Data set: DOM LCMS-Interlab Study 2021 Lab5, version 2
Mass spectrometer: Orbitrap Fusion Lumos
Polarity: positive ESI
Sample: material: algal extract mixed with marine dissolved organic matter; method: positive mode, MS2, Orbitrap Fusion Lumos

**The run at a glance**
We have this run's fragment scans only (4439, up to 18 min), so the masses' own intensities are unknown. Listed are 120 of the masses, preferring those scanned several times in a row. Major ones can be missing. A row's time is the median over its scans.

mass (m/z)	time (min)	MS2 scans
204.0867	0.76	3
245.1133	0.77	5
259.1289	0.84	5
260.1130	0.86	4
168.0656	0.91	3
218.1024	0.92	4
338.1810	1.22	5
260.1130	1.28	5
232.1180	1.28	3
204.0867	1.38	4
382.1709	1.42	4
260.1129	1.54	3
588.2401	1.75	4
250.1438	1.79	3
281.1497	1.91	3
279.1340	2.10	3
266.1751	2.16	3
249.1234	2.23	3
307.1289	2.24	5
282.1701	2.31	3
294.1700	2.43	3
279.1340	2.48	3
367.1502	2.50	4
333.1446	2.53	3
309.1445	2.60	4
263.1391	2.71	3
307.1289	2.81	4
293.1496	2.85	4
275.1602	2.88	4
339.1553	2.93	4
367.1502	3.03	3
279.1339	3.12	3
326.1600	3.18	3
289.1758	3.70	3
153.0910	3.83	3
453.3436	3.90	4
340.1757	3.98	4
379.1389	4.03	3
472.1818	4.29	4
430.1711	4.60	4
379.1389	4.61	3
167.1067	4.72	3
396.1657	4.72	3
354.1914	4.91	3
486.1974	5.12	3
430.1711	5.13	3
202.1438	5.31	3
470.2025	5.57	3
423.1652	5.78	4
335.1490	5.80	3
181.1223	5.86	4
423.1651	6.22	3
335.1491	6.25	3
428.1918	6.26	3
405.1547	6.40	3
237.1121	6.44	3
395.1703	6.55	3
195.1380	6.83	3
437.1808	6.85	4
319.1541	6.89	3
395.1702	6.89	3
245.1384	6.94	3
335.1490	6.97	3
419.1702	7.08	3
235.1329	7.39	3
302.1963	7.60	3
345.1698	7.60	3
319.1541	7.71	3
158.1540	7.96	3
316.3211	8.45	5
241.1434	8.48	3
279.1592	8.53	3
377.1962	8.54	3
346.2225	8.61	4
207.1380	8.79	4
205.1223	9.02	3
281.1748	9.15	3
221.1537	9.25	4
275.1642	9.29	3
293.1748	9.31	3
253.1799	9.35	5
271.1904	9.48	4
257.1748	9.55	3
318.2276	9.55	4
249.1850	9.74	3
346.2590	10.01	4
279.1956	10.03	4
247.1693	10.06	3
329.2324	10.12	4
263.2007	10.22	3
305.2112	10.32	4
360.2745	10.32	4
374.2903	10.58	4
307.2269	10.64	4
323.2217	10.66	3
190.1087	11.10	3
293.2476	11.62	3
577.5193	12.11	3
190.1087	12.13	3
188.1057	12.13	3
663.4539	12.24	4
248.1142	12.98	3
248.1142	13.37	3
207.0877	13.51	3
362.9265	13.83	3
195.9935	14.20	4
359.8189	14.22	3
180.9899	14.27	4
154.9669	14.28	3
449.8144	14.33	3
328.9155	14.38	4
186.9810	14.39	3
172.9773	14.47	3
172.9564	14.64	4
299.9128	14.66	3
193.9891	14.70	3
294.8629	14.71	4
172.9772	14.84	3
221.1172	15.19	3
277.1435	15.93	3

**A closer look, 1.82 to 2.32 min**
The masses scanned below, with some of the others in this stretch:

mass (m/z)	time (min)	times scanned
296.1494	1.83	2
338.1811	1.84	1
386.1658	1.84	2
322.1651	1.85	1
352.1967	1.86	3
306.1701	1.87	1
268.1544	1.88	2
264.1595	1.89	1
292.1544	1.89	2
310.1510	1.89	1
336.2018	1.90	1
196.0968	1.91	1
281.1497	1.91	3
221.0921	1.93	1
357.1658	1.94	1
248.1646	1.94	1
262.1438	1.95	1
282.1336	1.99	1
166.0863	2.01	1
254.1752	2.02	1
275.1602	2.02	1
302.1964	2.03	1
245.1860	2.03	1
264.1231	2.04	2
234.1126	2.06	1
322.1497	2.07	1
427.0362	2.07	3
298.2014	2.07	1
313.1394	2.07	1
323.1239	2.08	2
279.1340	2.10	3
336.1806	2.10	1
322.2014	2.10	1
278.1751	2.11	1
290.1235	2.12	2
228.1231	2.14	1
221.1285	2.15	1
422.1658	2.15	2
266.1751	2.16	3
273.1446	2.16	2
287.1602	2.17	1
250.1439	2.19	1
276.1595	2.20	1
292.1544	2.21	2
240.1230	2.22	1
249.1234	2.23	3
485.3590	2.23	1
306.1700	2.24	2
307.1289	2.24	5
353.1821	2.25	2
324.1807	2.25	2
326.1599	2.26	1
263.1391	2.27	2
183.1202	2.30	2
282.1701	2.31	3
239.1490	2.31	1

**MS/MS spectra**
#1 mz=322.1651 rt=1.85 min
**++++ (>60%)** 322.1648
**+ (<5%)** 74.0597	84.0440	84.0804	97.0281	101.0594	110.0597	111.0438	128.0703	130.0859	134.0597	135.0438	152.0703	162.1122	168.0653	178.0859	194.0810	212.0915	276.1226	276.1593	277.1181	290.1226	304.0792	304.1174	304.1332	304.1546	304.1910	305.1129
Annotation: Best ion formula, uncertain: C17H24NO5+. Estimated probability 0.86.
Annotated peaks:
- 74.0597: C3H8NO+
- 84.0440: C4H6NO+
- 84.0804: C5H10N+
- 97.0281: C5H5O2+
- 101.0594: C5H9O2+
- 110.0597: C6H8NO+
- 111.0438: C6H7O2+
- 128.0703: C6H10NO2+
- 130.0859: C6H12NO2+
- 134.0597: C8H8NO+
- 135.0438: C8H7O2+
- 152.0703: C8H10NO2+
- 162.1122: C7H16NO3+
- 168.0653: C8H10NO3+
- 178.0859: C10H12NO2+
- 194.0810: C10H12NO3+
- 212.0915: C10H14NO4+
- 276.1226: C15H18NO4+
- 276.1593: C16H22NO3+
- 322.1648: precursor

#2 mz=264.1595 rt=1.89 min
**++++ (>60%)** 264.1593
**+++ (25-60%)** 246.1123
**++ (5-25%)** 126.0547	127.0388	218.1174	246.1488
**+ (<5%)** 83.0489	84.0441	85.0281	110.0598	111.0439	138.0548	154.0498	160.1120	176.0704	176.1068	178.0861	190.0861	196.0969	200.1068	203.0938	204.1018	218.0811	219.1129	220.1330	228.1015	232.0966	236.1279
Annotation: Composition C15H22NO3+; not identified further. Estimated probability 0.91.
Annotated peaks:
- 83.0489: C5H7O+
- 84.0441: C4H6NO+
- 85.0281: C4H5O2+
- 110.0598: C6H8NO+
- 111.0439: C6H7O2+
- 126.0547: C6H8NO2+
- 127.0388: C6H7O3+
- 138.0548: C7H8NO2+
- 154.0498: C7H8NO3+
- 160.1120: C11H14N+
- 176.0704: C10H10NO2+
- 176.1068: C11H14NO+
- 178.0861: C10H12NO2+
- 190.0861: C11H12NO2+
- 196.0969: C10H14NO3+
- 200.1068: C13H14NO+
- 204.1018: C12H14NO2+
- 218.1174: C13H16NO2+
- 220.1330: C13H18NO2+
- 236.1279: C13H18NO3+
- 246.1488: C15H20NO2+
- 264.1593: precursor

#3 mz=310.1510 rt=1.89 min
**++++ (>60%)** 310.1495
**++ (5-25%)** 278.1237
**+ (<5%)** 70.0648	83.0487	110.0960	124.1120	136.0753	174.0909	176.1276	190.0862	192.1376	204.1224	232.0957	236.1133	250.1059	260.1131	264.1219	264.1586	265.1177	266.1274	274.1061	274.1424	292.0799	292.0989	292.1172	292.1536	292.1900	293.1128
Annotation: Likely metal adduct ion. Estimated probability 0.56.

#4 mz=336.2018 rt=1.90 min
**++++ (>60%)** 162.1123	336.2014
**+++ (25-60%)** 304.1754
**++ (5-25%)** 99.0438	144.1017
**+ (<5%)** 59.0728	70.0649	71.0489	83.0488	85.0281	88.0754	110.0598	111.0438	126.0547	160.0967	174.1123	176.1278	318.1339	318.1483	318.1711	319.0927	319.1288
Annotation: Ion C15H30NO7+, likely [M+H]+ of C15H29NO7; structure open. Estimated probability 0.71.
Annotated peaks:
- 99.0438: C5H7O2+
- 144.1017: C7H14NO2+
- 162.1123: C7H16NO3+
- 304.1754: C14H26NO6+
- 336.2014: precursor

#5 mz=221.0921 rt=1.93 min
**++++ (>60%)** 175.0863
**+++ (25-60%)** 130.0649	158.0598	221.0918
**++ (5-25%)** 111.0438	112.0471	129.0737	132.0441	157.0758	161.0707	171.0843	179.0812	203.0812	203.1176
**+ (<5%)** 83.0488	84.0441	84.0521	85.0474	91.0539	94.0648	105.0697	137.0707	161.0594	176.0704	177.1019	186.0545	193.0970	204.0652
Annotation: [M+H]+ of C11H12N2O3; best candidate, uncertain: Oxindolylalanine, NC(CC1C(=O)Nc2ccccc21)C(=O)O. Estimated probability 0.61.
Ranked candidates for C11H12N2O3 [M+H]+:
- Oxindolylalanine, NC(CC1C(=O)Nc2ccccc21)C(=O)O, p=0.61
- O=C(O)C1CC2c3ccccc3NOC2N1, p=0.04
- 2-(3-amino-2-oxo-3,4-dihydro-1H-quinolin-4-yl)acetic acid, NC1C(=O)Nc2ccccc2C1CC(=O)O, p=0.04
- O=C(O)C1CC2(O)c3ccccc3NC2N1, p=0.03
- something else, p=0.28
Annotated peaks:
- 84.0441: C4H6NO+
- 94.0648: C6H8N+
- 111.0438: C6H7O2+
- 130.0649: C9H8N+
- 132.0441: C8H6NO+
- 157.0758: C10H9N2+
- 158.0598: C10H8NO+
- 161.0707: C9H9N2O+
- 175.0863: C10H11N2O+
- 177.1019: C10H13N2O+
- 179.0812: C9H11N2O2+
- 203.0812: C11H11N2O2+
- 204.0652: C11H10NO3+
- 221.0918: precursor

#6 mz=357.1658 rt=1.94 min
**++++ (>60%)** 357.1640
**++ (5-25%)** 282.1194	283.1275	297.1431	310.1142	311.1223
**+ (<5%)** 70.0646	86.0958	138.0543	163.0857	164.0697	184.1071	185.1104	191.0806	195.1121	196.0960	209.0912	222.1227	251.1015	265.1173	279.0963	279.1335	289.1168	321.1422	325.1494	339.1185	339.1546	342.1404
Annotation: Best ion formula, uncertain: C16H25N2O7+. Estimated probability 0.55.
Annotated peaks:
- 70.0646: C4H8N+
- 86.0958: C5H12N+
- 138.0543: C7H8NO2+
- 163.0857: C9H11N2O+
- 164.0697: C9H10NO2+
- 191.0806: C10H11N2O2+
- 195.1121: C10H15N2O2+
- 196.0960: C10H14NO3+
- 209.0912: C10H13N2O3+
- 251.1015: C12H15N2O4+
- 265.1173: C13H17N2O4+
- 279.0963: C13H15N2O5+
- 279.1335: C14H19N2O4+
- 282.1194: C13H18N2O5+•
- 283.1275: C13H19N2O5+
- 289.1168: C15H17N2O4+
- 297.1431: C14H21N2O5+
- 310.1142: C14H18N2O6+•
- 311.1223: C14H19N2O6+
- 339.1546: C16H23N2O6+
- 342.1404: C15H22N2O7+•
- 357.1640: precursor

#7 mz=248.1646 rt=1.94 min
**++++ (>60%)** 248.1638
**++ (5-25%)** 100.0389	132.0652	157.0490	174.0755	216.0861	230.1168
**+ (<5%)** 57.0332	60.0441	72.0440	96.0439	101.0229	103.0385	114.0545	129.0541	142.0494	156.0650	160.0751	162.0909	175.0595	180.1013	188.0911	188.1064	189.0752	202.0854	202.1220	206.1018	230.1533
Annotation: Composition C15H22NO2+; not identified further. A better scan would help confirm this.

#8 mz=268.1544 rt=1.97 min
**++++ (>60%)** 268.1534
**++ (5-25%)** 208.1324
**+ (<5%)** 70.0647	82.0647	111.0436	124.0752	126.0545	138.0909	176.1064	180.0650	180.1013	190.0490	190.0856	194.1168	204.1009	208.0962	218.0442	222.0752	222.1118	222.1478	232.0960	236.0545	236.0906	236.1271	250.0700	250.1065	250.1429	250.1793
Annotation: Ion C14H22NO4+, likely [M+H]+ of C14H21NO4; structure open. Estimated probability 0.80.
Annotated peaks:
- 70.0647: C4H8N+
- 82.0647: C5H8N+
- 111.0436: C6H7O2+
- 124.0752: C7H10NO+
- 126.0545: C6H8NO2+
- 138.0909: C8H12NO+
- 176.1064: C11H14NO+
- 180.0650: C9H10NO3+
- 180.1013: C10H14NO2+
- 190.0856: C11H12NO2+
- 194.1168: C11H16NO2+
- 204.1009: C12H14NO2+
- 208.0962: C11H14NO3+
- 208.1324: C12H18NO2+
- 222.1118: C12H16NO3+
- 222.1478: C13H20NO2+
- 236.1271: C13H18NO3+
- 250.1429: C14H20NO3+
- 268.1534: precursor

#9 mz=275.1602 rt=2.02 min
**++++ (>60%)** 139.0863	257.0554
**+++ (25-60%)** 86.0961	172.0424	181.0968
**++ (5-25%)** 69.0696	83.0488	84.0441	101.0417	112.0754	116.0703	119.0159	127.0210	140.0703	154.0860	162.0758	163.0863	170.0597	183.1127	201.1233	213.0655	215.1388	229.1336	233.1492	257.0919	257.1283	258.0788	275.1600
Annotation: Ion C12H23N2O5+, likely [M+H]+ of C12H22N2O5; structure open. Estimated probability 0.72.
Annotated peaks:
- 69.0696: C5H9+
- 83.0488: C5H7O+
- 84.0441: C4H6NO+
- 86.0961: C5H12N+
- 112.0754: C6H10NO+
- 116.0703: C5H10NO2+
- 139.0863: C7H11N2O+
- 140.0703: C7H10NO2+
- 154.0860: C8H12NO2+
- 162.0758: C6H12NO4+
- 163.0863: C9H11N2O+
- 181.0968: C9H13N2O2+
- 183.1127: C9H15N2O2+
- 201.1233: C9H17N2O3+
- 215.1388: C10H19N2O3+
- 233.1492: C10H21N2O4+
- 275.1600: precursor

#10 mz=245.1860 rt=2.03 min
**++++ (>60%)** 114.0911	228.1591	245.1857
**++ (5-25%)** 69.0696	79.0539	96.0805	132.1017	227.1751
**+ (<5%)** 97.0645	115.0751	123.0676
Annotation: [M+H]+ of C12H24N2O3, probably N-(6-aminohexanoyl)-6-aminohexanoic acid, NCCCCCC(=O)NCCCCCC(=O)O. Estimated probability 0.74. Class: Fatty Acyls.
Ranked candidates for C12H24N2O3 [M+H]+:
- N-(6-aminohexanoyl)-6-aminohexanoic acid, NCCCCCC(=O)NCCCCCC(=O)O, p=0.74
- something else, p=0.26
Annotated peaks:
- 69.0696: C5H9+
- 79.0539: C6H7+
- 96.0805: C6H10N+
- 114.0911: C6H12NO+
- 132.1017: C6H14NO2+
- 227.1751: C12H23N2O2+
- 228.1591: C12H22NO3+
- 245.1857: precursor

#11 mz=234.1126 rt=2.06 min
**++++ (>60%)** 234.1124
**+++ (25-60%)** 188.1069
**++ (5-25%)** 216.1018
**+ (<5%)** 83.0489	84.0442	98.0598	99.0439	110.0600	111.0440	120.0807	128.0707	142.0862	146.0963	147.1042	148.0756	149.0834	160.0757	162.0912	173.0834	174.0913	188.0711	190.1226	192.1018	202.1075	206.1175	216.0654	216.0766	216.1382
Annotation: Composition C13H16NO3+; not identified further. Estimated probability 1.00.
Annotated peaks:
- 83.0489: C5H7O+
- 84.0442: C4H6NO+
- 110.0600: C6H8NO+
- 111.0440: C6H7O2+
- 120.0807: C8H10N+
- 128.0707: C6H10NO2+
- 142.0862: C7H12NO2+
- 148.0756: C9H10NO+
- 160.0757: C10H10NO+
- 174.0913: C11H12NO+
- 188.1069: C12H14NO+
- 190.1226: C12H16NO+
- 192.1018: C11H14NO2+
- 206.1175: C12H16NO2+
- 216.1018: C13H14NO2+
- 234.1124: precursor

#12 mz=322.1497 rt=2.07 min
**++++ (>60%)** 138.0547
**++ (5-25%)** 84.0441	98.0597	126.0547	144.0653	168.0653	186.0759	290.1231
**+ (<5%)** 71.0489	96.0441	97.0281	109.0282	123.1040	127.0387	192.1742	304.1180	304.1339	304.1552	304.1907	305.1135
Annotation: Ion C13H24NO8+, likely [M+H]+ of C13H23NO8; structure open. Estimated probability 0.98. Class: Organooxygen compounds.
Annotated peaks:
- 84.0441: C4H6NO+
- 96.0441: C5H6NO+
- 98.0597: C5H8NO+
- 126.0547: C6H8NO2+
- 138.0547: C7H8NO2+
- 144.0653: C6H10NO3+
- 168.0653: C8H10NO3+
- 186.0759: C8H12NO4+
- 290.1231: C12H20NO7+

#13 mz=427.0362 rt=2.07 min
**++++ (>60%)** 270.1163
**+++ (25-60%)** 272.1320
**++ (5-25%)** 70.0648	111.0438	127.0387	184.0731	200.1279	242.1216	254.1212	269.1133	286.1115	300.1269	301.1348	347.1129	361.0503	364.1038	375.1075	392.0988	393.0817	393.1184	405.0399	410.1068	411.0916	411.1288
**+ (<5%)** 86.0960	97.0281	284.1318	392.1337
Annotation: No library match. Formula: undetermined. Small ions: 127.0387 C6H7O3+, 111.0438 C6H7O2+, 70.0648 C4H8N+.

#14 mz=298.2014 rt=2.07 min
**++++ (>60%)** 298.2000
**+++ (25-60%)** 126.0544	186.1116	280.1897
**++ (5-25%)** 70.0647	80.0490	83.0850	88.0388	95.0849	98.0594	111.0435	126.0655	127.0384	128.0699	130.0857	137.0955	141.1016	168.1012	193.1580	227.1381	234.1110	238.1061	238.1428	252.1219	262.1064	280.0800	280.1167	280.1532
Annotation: Ion C16H28NO4+, likely [M+H]+ of C16H27NO4; structure open. Estimated probability 0.75.
Annotated peaks:
- 70.0647: C4H8N+
- 80.0490: C5H6N+
- 83.0850: C6H11+
- 88.0388: C3H6NO2+
- 95.0849: C7H11+
- 98.0594: C5H8NO+
- 111.0435: C6H7O2+
- 126.0544: C6H8NO2+
- 127.0384: C6H7O3+
- 128.0699: C6H10NO2+
- 130.0857: C6H12NO2+
- 137.0955: C9H13O+
- 168.1012: C9H14NO2+
- 186.1116: C9H16NO3+
- 193.1580: C13H21O+
- 238.1428: C13H20NO3+
- 280.1897: C16H26NO3+
- 298.2000: precursor

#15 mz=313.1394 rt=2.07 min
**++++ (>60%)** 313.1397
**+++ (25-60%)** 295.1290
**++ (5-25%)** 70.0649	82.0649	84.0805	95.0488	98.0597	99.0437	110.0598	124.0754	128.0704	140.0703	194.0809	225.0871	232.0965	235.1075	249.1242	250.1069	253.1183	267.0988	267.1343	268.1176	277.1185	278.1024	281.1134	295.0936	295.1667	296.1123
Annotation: Composition C14H21N2O6+; not identified further. Estimated probability 0.98.
Annotated peaks:
- 70.0649: C4H8N+
- 82.0649: C5H8N+
- 84.0805: C5H10N+
- 95.0488: C6H7O+
- 98.0597: C5H8NO+
- 99.0437: C5H7O2+
- 110.0598: C6H8NO+
- 124.0754: C7H10NO+
- 128.0704: C6H10NO2+
- 140.0703: C7H10NO2+
- 194.0809: C10H12NO3+
- 225.0871: C10H13N2O4+
- 232.0965: C13H14NO3+
- 235.1075: C12H15N2O3+
- 250.1069: C13H16NO4+
- 253.1183: C12H17N2O4+
- 268.1176: C13H18NO5+
- 277.1185: C14H17N2O4+
- 278.1024: C14H16NO5+
- 281.1134: C13H17N2O5+
- 295.1290: C14H19N2O5+
- 296.1123: C14H18NO6+
- 313.1397: precursor

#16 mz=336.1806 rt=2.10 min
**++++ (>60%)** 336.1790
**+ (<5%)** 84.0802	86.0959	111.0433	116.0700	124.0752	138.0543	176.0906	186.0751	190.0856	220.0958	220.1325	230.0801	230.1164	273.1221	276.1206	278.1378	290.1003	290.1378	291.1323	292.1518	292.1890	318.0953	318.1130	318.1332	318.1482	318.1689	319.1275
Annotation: Ion C18H26NO5+, likely [M+H]+ of C18H25NO5; structure open. Estimated probability 0.81.
Annotated peaks:
- 84.0802: C5H10N+
- 86.0959: C5H12N+
- 111.0433: C6H7O2+
- 116.0700: C5H10NO2+
- 124.0752: C7H10NO+
- 138.0543: C7H8NO2+
- 176.0906: C7H14NO4+
- 186.0751: C8H12NO4+
- 190.0856: C11H12NO2+
- 220.0958: C12H14NO3+
- 220.1325: C13H18NO2+
- 230.1164: C14H16NO2+
- 278.1378: C15H20NO4+
- 290.1378: C16H20NO4+
- 292.1890: C17H26NO3+
- 318.1689: C18H24NO4+
- 336.1790: precursor

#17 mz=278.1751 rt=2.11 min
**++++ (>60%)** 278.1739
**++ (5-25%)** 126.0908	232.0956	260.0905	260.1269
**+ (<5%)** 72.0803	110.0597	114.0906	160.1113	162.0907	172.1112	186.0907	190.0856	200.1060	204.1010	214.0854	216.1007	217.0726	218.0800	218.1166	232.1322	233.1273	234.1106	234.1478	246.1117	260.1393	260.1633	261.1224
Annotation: Best ion formula, uncertain: C16H24NO3+. Estimated probability 0.72.
Annotated peaks:
- 72.0803: C4H10N+
- 110.0597: C6H8NO+
- 114.0906: C6H12NO+
- 126.0908: C7H12NO+
- 160.1113: C11H14N+
- 162.0907: C10H12NO+
- 172.1112: C12H14N+
- 190.0856: C11H12NO2+
- 200.1060: C13H14NO+
- 204.1010: C12H14NO2+
- 216.1007: C13H14NO2+
- 218.1166: C13H16NO2+
- 232.1322: C14H18NO2+
- 234.1478: C14H20NO2+
- 260.1393: C16H20O3+•
- 260.1633: C16H22NO2+
- 278.1739: precursor

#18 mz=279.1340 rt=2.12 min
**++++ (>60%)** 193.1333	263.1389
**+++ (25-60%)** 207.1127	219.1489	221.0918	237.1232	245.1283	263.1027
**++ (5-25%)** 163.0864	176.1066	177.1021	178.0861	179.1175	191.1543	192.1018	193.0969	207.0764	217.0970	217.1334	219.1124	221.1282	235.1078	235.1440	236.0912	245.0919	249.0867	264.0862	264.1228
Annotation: Likely calcium adduct ion: CaC8H23N4O4+. Estimated probability 0.62.

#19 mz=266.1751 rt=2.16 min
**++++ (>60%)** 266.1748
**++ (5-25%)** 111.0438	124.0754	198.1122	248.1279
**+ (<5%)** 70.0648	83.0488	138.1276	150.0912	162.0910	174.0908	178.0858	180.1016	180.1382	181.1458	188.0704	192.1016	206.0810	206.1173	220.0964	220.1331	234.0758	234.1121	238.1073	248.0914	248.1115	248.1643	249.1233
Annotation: Best ion formula, uncertain: C15H24NO3+. Estimated probability 0.76.
Annotated peaks:
- 70.0648: C4H8N+
- 83.0488: C5H7O+
- 111.0438: C6H7O2+
- 124.0754: C7H10NO+
- 138.1276: C9H16N+
- 150.0912: C9H12NO+
- 162.0910: C10H12NO+
- 178.0858: C10H12NO2+
- 180.1016: C10H14NO2+
- 180.1382: C11H18NO+
- 192.1016: C11H14NO2+
- 198.1122: C10H16NO3+
- 206.1173: C12H16NO2+
- 220.1331: C13H18NO2+
- 248.1643: C15H22NO2+
- 266.1748: precursor

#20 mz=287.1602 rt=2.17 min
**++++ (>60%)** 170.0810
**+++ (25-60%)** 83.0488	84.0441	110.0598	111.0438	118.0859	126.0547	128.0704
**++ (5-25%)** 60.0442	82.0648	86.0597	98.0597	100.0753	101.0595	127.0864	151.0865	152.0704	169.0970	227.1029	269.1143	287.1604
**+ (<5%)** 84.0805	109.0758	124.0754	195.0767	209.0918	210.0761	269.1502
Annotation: Composition C13H23N2O5+; not identified further. Estimated probability 0.98.
Annotated peaks:
- 60.0442: C2H6NO+
- 82.0648: C5H8N+
- 83.0488: C5H7O+
- 84.0441: C4H6NO+
- 86.0597: C4H8NO+
- 98.0597: C5H8NO+
- 100.0753: C5H10NO+
- 101.0595: C5H9O2+
- 109.0758: C6H9N2+
- 110.0598: C6H8NO+
- 111.0438: C6H7O2+
- 118.0859: C5H12NO2+
- 126.0547: C6H8NO2+
- 127.0864: C6H11N2O+
- 128.0704: C6H10NO2+
- 151.0865: C8H11N2O+
- 152.0704: C8H10NO2+
- 169.0970: C8H13N2O2+
- 170.0810: C8H12NO3+
- 209.0918: C10H13N2O3+
- 227.1029: C10H15N2O4+
- 287.1604: precursor

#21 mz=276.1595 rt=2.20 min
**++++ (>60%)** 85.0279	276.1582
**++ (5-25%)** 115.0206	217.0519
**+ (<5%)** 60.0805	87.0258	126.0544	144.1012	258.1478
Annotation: Best ion formula, uncertain: C16H22NO3+. Estimated probability 0.81.
Annotated peaks:
- 60.0805: C3H10N+
- 85.0279: C4H5O2+
- 276.1582: precursor

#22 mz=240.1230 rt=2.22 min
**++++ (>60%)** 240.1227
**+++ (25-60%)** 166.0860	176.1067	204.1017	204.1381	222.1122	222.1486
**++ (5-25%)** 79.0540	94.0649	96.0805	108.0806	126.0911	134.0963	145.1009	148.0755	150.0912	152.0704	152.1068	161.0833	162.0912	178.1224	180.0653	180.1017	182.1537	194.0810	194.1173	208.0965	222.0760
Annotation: Composition C12H18NO4+; not identified further. This ion alone may not settle the call. Estimated probability 0.98.
Annotated peaks:
- 79.0540: C6H7+
- 94.0649: C6H8N+
- 96.0805: C6H10N+
- 108.0806: C7H10N+
- 126.0911: C7H12NO+
- 134.0963: C9H12N+
- 145.1009: C11H13+
- 148.0755: C9H10NO+
- 150.0912: C9H12NO+
- 152.0704: C8H10NO2+
- 152.1068: C9H14NO+
- 161.0833: C10H11NO+•
- 162.0912: C10H12NO+
- 166.0860: C9H12NO2+
- 176.1067: C11H14NO+
- 178.1224: C11H16NO+
- 180.0653: C9H10NO3+
- 180.1017: C10H14NO2+
- 194.0810: C10H12NO3+
- 194.1173: C11H16NO2+
- 204.1017: C12H14NO2+
- 208.0965: C11H14NO3+
- 222.1122: C12H16NO3+
- 240.1227: precursor

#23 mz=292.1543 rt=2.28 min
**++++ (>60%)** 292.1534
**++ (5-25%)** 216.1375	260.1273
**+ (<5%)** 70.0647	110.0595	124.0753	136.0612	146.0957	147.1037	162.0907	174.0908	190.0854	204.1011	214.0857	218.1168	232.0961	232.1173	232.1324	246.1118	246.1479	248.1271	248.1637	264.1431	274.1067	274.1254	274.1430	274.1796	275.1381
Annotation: Composition C16H22NO4+; not identified further. Estimated probability 0.98.
Annotated peaks:
- 70.0647: C4H8N+
- 110.0595: C6H8NO+
- 124.0753: C7H10NO+
- 146.0957: C10H12N+
- 147.1037: C10H13N+•
- 162.0907: C10H12NO+
- 174.0908: C11H12NO+
- 190.0854: C11H12NO2+
- 204.1011: C12H14NO2+
- 214.0857: C13H12NO2+
- 216.1375: C14H18NO+
- 218.1168: C13H16NO2+
- 232.0961: C13H14NO3+
- 232.1324: C14H18NO2+
- 246.1118: C14H16NO3+
- 246.1479: C15H20NO2+
- 248.1271: C14H18NO3+
- 248.1637: C15H22NO2+
- 260.1273: C15H18NO3+
- 274.1430: C16H20NO3+
- 292.1534: precursor

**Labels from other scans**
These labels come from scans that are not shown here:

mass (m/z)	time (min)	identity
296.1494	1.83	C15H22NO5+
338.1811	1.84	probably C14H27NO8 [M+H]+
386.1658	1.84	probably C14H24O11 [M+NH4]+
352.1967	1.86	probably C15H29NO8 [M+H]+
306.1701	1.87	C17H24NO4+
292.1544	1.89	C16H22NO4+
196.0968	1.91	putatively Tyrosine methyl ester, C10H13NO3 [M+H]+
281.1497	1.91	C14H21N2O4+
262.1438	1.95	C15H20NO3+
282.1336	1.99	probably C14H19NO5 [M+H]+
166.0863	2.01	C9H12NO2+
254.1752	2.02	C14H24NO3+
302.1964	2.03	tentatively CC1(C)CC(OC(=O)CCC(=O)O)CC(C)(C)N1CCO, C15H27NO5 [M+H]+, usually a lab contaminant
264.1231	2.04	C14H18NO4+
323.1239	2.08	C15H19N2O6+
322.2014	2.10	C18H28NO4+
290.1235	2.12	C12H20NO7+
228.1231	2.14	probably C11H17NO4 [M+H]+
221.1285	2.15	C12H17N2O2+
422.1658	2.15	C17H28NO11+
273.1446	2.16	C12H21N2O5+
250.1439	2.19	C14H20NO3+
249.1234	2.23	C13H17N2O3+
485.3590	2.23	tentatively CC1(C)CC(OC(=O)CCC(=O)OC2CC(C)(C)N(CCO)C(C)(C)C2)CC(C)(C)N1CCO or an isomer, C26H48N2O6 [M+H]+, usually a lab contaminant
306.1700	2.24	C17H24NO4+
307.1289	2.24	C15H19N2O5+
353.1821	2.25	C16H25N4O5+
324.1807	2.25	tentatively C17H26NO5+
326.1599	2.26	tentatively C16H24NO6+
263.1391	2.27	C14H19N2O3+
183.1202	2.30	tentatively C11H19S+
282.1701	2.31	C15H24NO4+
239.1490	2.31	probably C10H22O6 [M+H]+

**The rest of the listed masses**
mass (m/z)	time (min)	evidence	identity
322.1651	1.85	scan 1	tentatively C17H24NO5+
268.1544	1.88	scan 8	probably C14H21NO4 [M+H]+
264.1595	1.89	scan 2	C15H22NO3+
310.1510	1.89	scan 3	probably a metal adduct ion
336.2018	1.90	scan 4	probably C15H29NO7 [M+H]+
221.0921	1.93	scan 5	tentatively Oxindolylalanine, C11H12N2O3 [M+H]+
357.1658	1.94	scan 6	tentatively C16H25N2O7+
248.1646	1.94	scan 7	probably C15H22NO2+
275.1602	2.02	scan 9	probably C12H22N2O5 [M+H]+
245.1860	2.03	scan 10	likely N-(6-aminohexanoyl)-6-aminohexanoic acid, C12H24N2O3 [M+H]+, usually a lab contaminant
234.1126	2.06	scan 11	C13H16NO3+
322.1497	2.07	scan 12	probably C13H23NO8 [M+H]+
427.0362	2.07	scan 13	not assigned
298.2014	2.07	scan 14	probably C16H27NO4 [M+H]+
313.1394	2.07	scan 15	C14H21N2O6+
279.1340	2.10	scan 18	probably a calcium adduct ion
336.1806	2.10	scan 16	probably C18H25NO5 [M+H]+
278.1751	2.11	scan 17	tentatively C16H24NO3+
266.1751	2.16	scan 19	tentatively C15H24NO3+
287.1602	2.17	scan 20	C13H23N2O5+
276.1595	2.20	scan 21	tentatively C16H22NO3+
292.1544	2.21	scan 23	C16H22NO4+
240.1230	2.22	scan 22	probably C12H18NO4+